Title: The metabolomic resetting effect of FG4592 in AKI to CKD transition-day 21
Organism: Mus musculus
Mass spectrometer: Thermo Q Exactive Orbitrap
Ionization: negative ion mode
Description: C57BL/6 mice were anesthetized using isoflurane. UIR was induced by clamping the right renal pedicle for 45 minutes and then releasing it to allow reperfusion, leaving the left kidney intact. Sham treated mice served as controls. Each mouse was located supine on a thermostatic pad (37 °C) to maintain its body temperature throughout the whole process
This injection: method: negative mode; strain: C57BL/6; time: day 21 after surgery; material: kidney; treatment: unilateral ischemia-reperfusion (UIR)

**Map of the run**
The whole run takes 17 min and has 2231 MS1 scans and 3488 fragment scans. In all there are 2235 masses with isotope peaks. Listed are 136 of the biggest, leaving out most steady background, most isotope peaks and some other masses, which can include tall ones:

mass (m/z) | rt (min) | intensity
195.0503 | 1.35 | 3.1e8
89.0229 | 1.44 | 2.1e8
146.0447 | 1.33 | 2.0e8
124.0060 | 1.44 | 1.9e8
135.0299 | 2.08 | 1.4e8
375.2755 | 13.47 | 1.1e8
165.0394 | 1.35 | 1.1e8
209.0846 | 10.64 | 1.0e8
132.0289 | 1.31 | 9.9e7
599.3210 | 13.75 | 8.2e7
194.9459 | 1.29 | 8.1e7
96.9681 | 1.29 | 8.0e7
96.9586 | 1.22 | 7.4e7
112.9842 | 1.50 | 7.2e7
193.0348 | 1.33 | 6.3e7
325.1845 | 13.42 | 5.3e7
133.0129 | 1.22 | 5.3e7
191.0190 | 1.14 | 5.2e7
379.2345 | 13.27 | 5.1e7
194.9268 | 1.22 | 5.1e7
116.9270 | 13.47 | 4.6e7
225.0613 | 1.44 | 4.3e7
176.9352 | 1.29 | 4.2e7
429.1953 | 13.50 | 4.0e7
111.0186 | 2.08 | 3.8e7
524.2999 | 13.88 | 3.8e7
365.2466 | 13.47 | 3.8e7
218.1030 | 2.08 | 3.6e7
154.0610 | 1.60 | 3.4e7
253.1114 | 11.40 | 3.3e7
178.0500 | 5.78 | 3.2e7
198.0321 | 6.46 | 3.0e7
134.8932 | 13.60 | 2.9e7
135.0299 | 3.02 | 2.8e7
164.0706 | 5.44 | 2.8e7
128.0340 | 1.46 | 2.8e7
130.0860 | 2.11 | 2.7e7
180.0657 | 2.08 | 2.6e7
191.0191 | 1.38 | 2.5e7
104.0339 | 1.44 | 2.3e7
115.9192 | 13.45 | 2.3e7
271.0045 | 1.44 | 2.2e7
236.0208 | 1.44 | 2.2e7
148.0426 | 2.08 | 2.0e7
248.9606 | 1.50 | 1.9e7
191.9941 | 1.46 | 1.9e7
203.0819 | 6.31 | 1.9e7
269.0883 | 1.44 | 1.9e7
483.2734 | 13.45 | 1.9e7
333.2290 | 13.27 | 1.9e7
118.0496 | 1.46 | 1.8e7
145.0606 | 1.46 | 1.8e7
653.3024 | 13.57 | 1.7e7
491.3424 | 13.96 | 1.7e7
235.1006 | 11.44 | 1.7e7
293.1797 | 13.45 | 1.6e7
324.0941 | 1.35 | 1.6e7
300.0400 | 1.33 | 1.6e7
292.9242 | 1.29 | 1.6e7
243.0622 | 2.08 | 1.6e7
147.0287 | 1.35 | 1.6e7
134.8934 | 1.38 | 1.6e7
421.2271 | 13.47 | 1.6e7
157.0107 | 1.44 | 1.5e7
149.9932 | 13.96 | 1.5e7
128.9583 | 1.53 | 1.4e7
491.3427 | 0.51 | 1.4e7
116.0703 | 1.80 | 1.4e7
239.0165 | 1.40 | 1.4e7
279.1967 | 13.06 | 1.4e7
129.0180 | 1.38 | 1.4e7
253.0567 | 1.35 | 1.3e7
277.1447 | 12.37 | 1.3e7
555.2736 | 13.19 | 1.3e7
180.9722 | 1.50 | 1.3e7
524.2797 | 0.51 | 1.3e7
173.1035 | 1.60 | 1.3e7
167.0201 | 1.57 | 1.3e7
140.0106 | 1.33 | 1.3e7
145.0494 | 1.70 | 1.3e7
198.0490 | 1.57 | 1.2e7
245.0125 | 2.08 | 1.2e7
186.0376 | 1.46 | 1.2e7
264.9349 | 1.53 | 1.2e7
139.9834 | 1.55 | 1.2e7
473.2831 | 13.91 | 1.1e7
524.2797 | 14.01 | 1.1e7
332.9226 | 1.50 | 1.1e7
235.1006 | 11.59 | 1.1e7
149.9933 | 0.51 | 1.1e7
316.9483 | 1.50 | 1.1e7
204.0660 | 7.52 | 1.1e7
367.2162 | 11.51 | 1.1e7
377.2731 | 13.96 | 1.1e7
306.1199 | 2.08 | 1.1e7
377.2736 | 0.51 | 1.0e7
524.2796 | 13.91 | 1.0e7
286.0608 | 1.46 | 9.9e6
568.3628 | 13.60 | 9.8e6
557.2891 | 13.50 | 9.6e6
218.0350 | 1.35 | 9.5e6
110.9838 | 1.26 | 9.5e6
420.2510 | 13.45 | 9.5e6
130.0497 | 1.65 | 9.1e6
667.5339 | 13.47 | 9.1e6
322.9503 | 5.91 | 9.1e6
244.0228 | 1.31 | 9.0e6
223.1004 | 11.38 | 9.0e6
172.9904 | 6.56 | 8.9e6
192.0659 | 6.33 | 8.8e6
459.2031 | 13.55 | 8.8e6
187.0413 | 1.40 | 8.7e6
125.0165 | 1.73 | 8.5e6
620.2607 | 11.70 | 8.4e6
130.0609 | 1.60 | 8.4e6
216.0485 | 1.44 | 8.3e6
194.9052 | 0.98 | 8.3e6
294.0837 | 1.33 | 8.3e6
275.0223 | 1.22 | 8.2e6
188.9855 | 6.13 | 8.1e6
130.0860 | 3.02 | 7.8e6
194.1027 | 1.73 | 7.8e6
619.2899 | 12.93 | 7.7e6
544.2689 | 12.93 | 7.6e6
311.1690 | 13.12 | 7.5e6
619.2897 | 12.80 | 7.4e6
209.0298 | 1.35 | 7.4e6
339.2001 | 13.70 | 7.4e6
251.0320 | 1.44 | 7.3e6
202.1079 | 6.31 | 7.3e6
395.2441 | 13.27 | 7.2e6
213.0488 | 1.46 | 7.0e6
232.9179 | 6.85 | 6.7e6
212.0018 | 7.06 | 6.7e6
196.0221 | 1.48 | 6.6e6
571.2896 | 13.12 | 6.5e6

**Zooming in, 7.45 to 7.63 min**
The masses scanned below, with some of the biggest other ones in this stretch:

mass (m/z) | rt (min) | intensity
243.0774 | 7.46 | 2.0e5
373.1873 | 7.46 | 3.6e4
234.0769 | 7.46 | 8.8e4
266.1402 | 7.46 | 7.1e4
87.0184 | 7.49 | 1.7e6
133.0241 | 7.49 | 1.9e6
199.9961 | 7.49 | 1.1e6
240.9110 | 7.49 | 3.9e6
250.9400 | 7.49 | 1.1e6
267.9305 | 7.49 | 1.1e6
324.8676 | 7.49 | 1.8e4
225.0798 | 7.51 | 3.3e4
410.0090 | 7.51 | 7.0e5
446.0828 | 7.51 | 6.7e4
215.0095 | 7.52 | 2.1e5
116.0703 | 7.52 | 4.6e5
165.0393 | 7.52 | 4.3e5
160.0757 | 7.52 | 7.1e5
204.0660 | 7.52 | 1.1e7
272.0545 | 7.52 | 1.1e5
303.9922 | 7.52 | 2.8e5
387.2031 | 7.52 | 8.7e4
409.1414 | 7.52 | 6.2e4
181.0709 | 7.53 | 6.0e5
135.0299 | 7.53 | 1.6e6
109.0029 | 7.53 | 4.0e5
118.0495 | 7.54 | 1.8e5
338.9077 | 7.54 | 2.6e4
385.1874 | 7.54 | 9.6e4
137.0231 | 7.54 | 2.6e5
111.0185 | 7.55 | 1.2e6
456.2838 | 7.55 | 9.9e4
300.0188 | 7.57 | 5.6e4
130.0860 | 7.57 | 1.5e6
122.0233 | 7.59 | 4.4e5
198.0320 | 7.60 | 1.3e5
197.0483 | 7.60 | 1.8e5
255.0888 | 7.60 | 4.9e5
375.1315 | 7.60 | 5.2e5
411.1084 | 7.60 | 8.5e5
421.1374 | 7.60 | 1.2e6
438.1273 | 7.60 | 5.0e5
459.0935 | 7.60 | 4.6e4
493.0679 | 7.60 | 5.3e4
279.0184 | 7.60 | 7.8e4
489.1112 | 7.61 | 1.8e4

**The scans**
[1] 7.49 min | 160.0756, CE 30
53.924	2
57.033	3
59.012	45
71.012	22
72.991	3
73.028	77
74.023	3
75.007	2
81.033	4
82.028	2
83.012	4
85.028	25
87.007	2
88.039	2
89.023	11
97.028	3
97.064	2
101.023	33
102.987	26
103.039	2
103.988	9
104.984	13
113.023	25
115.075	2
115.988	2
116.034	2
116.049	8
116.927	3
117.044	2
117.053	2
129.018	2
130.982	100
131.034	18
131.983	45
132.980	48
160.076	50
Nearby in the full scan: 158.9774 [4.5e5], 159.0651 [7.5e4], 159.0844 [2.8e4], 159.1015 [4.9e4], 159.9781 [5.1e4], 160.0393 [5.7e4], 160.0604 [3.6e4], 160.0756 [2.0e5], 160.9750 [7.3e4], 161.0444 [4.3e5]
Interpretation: No formula scored well. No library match.

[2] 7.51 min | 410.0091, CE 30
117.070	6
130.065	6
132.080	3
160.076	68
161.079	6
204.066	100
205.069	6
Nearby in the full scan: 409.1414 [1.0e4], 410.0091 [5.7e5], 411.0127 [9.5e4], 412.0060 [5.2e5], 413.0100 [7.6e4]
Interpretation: Candidate ion formulas, none certain: C17H13ClNO7S-, score 0.29; C12H13NO13P-, score 0.08. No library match.

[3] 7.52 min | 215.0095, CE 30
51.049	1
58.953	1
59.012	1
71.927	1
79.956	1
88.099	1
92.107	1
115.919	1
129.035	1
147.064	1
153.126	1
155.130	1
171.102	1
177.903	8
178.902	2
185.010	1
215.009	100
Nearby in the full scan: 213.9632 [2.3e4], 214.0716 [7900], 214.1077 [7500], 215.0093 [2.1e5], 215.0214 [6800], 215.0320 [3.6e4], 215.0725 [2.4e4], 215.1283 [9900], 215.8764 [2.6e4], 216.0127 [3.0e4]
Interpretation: Likely inorganic or metal-containing ion. This scan alone may not settle the call. (p = 0.78)

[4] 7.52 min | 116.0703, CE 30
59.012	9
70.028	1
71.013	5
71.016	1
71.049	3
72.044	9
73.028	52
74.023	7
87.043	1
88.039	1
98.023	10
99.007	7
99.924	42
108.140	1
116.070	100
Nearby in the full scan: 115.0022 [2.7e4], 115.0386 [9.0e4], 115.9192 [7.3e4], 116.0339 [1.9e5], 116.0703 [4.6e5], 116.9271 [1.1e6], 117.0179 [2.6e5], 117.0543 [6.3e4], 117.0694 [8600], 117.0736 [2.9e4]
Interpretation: C5H10NO2-; most likely C5H11NO2 as [M-H]-. No structure assigned. (p = 0.98). Class: Carboxylic acids and derivatives.
Ranked candidates for C5H11NO2 [M-H]-:
  VALINE, CC(C)C(N)C(=O)O: 0.10
  other: 0.90
Peak assignments:
  59.012 C2H3O2- loss of C3H7N
  71.013 C3H3O2- loss of C2H7N
  71.049 C4H7O- loss of CH3NO
  72.044 C3H6NO- loss of C2H4O
  73.028 C3H5O2- loss of C2H5N
  74.023 C2H4NO2- loss of C3H6
  116.070 precursor

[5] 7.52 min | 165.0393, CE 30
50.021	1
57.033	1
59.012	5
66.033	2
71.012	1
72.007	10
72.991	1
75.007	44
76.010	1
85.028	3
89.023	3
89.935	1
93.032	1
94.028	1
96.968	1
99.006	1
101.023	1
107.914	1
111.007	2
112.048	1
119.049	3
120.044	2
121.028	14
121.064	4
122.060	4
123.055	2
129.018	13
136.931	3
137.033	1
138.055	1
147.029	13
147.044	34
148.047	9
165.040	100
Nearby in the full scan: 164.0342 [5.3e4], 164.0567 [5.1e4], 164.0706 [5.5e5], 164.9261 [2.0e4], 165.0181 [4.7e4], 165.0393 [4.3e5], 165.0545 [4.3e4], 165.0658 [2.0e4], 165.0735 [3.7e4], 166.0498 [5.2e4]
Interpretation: The ion is C5H9O6-. (p = 1.00). Class: Organooxygen compounds.
Peak assignments:
  59.012 C2H3O2-
  75.007 C2H3O3- loss of C3H6O3
  85.028 C4H5O2- loss of CH4O4
  89.023 C3H5O3- loss of C2H4O3
  111.007 C5H3O3- loss of 3 H2O
  129.018 C5H5O4- loss of 2 H2O
  147.029 C5H7O5- loss of H2O
  165.040 precursor

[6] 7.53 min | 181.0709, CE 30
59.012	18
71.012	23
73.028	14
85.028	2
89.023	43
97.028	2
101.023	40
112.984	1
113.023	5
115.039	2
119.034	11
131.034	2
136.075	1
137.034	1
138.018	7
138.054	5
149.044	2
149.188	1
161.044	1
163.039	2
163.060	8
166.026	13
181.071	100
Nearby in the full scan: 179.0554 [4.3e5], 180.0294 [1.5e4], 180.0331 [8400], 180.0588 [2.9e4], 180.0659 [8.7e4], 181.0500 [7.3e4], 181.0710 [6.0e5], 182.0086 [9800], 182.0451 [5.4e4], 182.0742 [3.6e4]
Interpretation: [M-H]- of C6H14O6. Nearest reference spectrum Mannitol, OCC(O)C(O)C(O)C(O)CO; the fit is partial, so an isomer is as likely. Class: Organooxygen compounds.
Peak assignments:
  59.012 C2H3O2-
  71.012 C3H3O2-
  73.028 C3H5O2-
  85.028 C4H5O2-
  89.023 C3H5O3- loss of C3H8O3
  97.028 C5H5O2-
  101.023 C4H5O3-
  113.023 C5H5O3-
  115.039 C5H7O3-
  119.034 C4H7O4- loss of C2H6O2
  131.034 C5H7O4-
  149.044 C5H9O5- loss of CH4O
  163.060 C6H11O5- loss of H2O
  181.071 precursor

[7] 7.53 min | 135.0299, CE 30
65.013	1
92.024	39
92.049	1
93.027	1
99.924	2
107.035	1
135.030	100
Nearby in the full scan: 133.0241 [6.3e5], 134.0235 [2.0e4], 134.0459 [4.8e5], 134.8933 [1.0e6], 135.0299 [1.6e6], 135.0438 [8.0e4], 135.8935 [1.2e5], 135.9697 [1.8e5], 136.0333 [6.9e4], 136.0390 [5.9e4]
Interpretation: The ion is C5H3N4O-. (p = 0.98). Class: Imidazopyrimidines. This scan alone may not settle the call.
Peak assignments:
  92.024 C4H2N3- loss of HNCO
  135.030 precursor

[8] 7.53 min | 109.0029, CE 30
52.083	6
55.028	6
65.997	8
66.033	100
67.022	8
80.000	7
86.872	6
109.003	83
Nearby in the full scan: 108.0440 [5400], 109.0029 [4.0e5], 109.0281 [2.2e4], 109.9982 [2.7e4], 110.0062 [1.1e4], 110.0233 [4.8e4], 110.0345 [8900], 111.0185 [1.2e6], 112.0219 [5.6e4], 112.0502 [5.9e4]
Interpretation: Tentative composition C4HN2O2-. Possibly formed in the source.

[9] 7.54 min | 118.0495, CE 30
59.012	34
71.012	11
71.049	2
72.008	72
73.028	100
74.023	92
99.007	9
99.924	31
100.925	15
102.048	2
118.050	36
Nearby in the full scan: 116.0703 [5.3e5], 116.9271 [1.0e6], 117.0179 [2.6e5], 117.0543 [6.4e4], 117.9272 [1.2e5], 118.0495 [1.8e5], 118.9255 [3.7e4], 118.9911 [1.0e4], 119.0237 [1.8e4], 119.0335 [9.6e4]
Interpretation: C4H8NO3-; most likely C4H9NO3 as [M-H]-. No structure assigned. (p = 0.91).
Ranked candidates for C4H9NO3 [M-H]-:
  threonine, CC(O)C(N)C(=O)O: 0.45
  O-methylserine, COCC(N)C(=O)O: 0.15
  1-nitrosobutane-2,3-diol, CC(O)C(O)CN=O: 0.03
  other: 0.37
Peak assignments:
  59.012 C2H3O2- loss of C2H5NO
  71.012 C3H3O2- loss of CH5NO
  72.008 C2H2NO2- loss of C2H6O
  73.028 C3H5O2- loss of CH3NO
  74.023 C2H4NO2- loss of C2H4O
  118.050 precursor

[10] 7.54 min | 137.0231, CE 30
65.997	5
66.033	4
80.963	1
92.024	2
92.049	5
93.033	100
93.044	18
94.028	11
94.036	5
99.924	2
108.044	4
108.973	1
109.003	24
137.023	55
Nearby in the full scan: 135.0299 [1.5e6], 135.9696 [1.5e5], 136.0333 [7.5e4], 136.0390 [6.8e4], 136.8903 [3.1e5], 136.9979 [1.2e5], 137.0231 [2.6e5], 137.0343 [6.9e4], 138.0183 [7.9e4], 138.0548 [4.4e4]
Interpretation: Mass differences fit CO2 to 93.033. Candidate ion formulas, none certain: C7H5O3-, score 0.57. Top candidate: [M-H]- of C7H6O3. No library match. The spectrum may be mixed.

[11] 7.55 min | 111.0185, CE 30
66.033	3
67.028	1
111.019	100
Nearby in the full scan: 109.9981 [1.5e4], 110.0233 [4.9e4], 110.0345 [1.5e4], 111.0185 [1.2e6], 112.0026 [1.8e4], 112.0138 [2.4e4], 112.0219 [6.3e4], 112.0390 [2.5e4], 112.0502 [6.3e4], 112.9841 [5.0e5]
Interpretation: Tentative composition C4H3N2O2-. This scan alone may not settle the call.

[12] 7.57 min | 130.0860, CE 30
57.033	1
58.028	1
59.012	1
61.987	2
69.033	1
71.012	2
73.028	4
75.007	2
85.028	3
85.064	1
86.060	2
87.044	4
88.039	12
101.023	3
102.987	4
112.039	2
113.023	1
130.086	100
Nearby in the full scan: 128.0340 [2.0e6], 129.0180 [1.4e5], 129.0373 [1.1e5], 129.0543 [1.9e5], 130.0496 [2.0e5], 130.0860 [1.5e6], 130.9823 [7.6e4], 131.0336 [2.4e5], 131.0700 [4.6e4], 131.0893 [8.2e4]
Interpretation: Tentative composition C6H12NO2-. (p = 0.89).
Peak assignments:
  57.033 C3H5O- loss of C3H7NO
  58.028 C2H4NO- loss of C4H8O
  59.012 C2H3O2- loss of C4H9N
  69.033 C4H5O- loss of C2H7NO
  71.012 C3H3O2- loss of C3H9N
  73.028 C3H5O2- loss of C3H7N
  85.028 C4H5O2- loss of C2H7N
  85.064 C5H9O- loss of CH3NO
  86.060 C4H8NO- loss of C2H4O
  87.044 C4H7O2- loss of C2H5N
  88.039 C3H6NO2- loss of C3H6
  130.086 precursor

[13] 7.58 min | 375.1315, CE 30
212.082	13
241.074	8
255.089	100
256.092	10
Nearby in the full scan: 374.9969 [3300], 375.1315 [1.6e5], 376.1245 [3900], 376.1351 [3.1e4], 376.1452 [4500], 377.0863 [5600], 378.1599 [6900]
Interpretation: [M-H]- of C17H20N4O6, probably Riboflavin, Cc1cc2nc3c(=O)[nH]c(=O)nc-3n(CC(O)C(O)C(O)CO)c2cc1C. (p = 0.79). Class: Pteridines and derivatives.
Ranked candidates for C17H20N4O6 [M-H]-:
  Riboflavin, Cc1cc2nc3c(=O)[nH]c(=O)nc-3n(CC(O)C(O)C(O)CO)c2cc1C: 0.79
  Cc1cc(CC(O)C(O)C(O)CO)c2nc3[nH]c(=O)[nH]c(=O)c3nc2c1C: 0.07
  Cc1cc2nc(-c3nnco3)c(=O)n(CC(O)C(O)C(O)CO)c2cc1C: 0.04
  other: 0.10
Peak assignments:
  241.074 C12H9N4O2-
  255.089 C13H11N4O2-

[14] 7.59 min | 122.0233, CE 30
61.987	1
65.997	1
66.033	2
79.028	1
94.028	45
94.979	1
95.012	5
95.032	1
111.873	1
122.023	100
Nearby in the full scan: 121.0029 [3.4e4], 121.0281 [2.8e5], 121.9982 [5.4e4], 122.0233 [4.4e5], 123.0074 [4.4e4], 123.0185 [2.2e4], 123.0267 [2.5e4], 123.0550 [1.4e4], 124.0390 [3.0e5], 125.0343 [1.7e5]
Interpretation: C6H4NO2-; most likely C6H5NO2 as [M-H]-. No structure assigned. (p = 0.89).
Peak assignments:
  94.028 C5H4NO- loss of CO
  95.012 C5H3O2- loss of HCN
  122.023 precursor

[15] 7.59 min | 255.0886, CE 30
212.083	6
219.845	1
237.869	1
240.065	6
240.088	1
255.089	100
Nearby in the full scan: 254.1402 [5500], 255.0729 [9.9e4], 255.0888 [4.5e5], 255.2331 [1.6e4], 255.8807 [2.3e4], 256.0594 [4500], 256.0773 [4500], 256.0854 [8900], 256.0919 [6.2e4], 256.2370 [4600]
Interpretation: Elutes with scan 13, which has this ion among its fragments, so it may be a piece formed before the scan. Going by this scan only: Mass differences fit HNCO to 212.083. Candidate ion formulas, none certain: C13H11N4O2-, score 0.71. Top candidate: [M-H]- of C13H12N4O2. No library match.

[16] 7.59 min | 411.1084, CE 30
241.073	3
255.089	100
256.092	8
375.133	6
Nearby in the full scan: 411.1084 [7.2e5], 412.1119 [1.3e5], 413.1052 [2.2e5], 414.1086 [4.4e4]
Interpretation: Comes out with scan 13, and the two masses fit one molecule, C17H20N4O6, as [M-H]- there and [M+Cl]- here. [M+Cl]- of C17H20N4O6, probably Riboflavin, Cc1cc2nc3c(=O)[nH]c(=O)nc-3n(CC(O)C(O)C(O)CO)c2cc1C. (p = 0.75). Class: Pteridines and derivatives.
Ranked candidates for C17H20N4O6 [M+Cl]-:
  Riboflavin, Cc1cc2nc3c(=O)[nH]c(=O)nc-3n(CC(O)C(O)C(O)CO)c2cc1C: 0.75
  Cc1cc2nc(-c3nnco3)c(=O)n(CC(O)C(O)C(O)CO)c2cc1C: 0.07
  Cc1cc(CC(O)C(O)C(O)CO)c2nc3[nH]c(=O)[nH]c(=O)c3nc2c1C: 0.05
  Cc1cc2nc3[nH]c(=O)n(CC(O)C(O)C(O)CO)c(=O)c3nc2cc1C: 0.05
  Cc1cccc2c1nc1c(=O)n(C)c(=O)nc-1n2CC(O)C(O)C(O)CO: 0.04
  other: 0.04

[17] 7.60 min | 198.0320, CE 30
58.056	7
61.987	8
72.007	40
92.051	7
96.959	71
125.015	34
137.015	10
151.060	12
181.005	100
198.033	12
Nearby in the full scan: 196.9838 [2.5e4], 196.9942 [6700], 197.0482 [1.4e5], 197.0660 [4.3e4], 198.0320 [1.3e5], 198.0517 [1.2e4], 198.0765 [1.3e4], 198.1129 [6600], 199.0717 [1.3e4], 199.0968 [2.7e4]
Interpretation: The ion is C9H9ClNO2-. (p = 1.00). Class: Carboxylic acids and derivatives.
Peak assignments:
  72.007 C2H2NO2-
  92.051 C6H6N-
  125.015 C7H6Cl- loss of C2H3NO2
  137.015 C8H6Cl- loss of CH3NO2
  181.005 C9H6ClO2- loss of NH3
  198.033 precursor

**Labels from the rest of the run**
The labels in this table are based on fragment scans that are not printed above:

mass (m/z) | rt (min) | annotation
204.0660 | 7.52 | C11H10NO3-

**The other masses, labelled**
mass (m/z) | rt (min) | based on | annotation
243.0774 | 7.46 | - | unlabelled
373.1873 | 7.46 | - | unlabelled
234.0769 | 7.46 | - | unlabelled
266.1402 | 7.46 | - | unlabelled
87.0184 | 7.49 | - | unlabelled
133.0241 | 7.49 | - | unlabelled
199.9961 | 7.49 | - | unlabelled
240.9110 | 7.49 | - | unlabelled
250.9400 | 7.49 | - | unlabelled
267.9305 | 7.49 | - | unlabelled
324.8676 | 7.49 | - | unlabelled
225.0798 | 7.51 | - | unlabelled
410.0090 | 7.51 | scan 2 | unlabelled
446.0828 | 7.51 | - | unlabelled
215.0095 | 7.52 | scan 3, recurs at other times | probably an inorganic or metal-containing ion (perhaps background, or a peak's tail)
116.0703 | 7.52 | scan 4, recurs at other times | probably C5H11NO2 [M-H]- (perhaps background, or a peak's tail)
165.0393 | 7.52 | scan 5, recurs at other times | C5H9O6- (perhaps background, or a peak's tail)
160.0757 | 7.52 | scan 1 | unlabelled
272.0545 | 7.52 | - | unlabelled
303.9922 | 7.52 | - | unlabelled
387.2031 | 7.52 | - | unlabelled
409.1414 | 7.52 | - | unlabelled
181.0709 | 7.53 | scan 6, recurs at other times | tentatively Mannitol or an isomer, C6H14O6 [M-H]- (perhaps background, or a peak's tail)
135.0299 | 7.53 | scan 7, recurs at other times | probably C5H3N4O- (perhaps background, or a peak's tail)
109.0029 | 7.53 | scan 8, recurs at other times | tentatively C4HN2O2- (perhaps background, or a peak's tail)
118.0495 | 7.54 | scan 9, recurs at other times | probably C4H9NO3 [M-H]- (perhaps background, or a peak's tail)
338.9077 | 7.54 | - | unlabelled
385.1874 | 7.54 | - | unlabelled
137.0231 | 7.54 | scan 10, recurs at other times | unlabelled (perhaps background, or a peak's tail)
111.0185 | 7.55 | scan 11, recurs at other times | tentatively C4H3N2O2- (perhaps background, or a peak's tail)
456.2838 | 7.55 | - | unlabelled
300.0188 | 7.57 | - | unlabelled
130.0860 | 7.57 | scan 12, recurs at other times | tentatively C6H12NO2- (perhaps background, or a peak's tail)
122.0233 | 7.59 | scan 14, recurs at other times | probably C6H5NO2 [M-H]- (perhaps background, or a peak's tail)
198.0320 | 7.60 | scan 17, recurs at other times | C9H9ClNO2- (perhaps background, or a peak's tail)
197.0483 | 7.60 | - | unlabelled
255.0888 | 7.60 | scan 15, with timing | probably an in-source fragment of the molecule that gives 411.1084 (likely Riboflavin)
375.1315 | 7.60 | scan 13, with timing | probably [M-H]- of the molecule that gives 411.1084 (likely Riboflavin)
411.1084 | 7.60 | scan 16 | likely Riboflavin, C17H20N4O6 [M+Cl]-
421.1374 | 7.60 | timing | probably [M+HCOO]- of the molecule that gives 411.1084 (likely Riboflavin)
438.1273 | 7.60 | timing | probably [M+NO3]- of the molecule that gives 411.1084 (likely Riboflavin)
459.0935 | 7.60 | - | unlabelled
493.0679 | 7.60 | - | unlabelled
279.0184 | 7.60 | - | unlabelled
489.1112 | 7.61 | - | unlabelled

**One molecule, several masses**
- At 7.60 min, 5 masses probably come from one molecule, likely Riboflavin (C17H20N4O6): 411.1084 [M+Cl]-, 375.1315 [M-H]-, 421.1374 [M+HCOO]-, 438.1273 [M+NO3]- and 255.0888 fragment.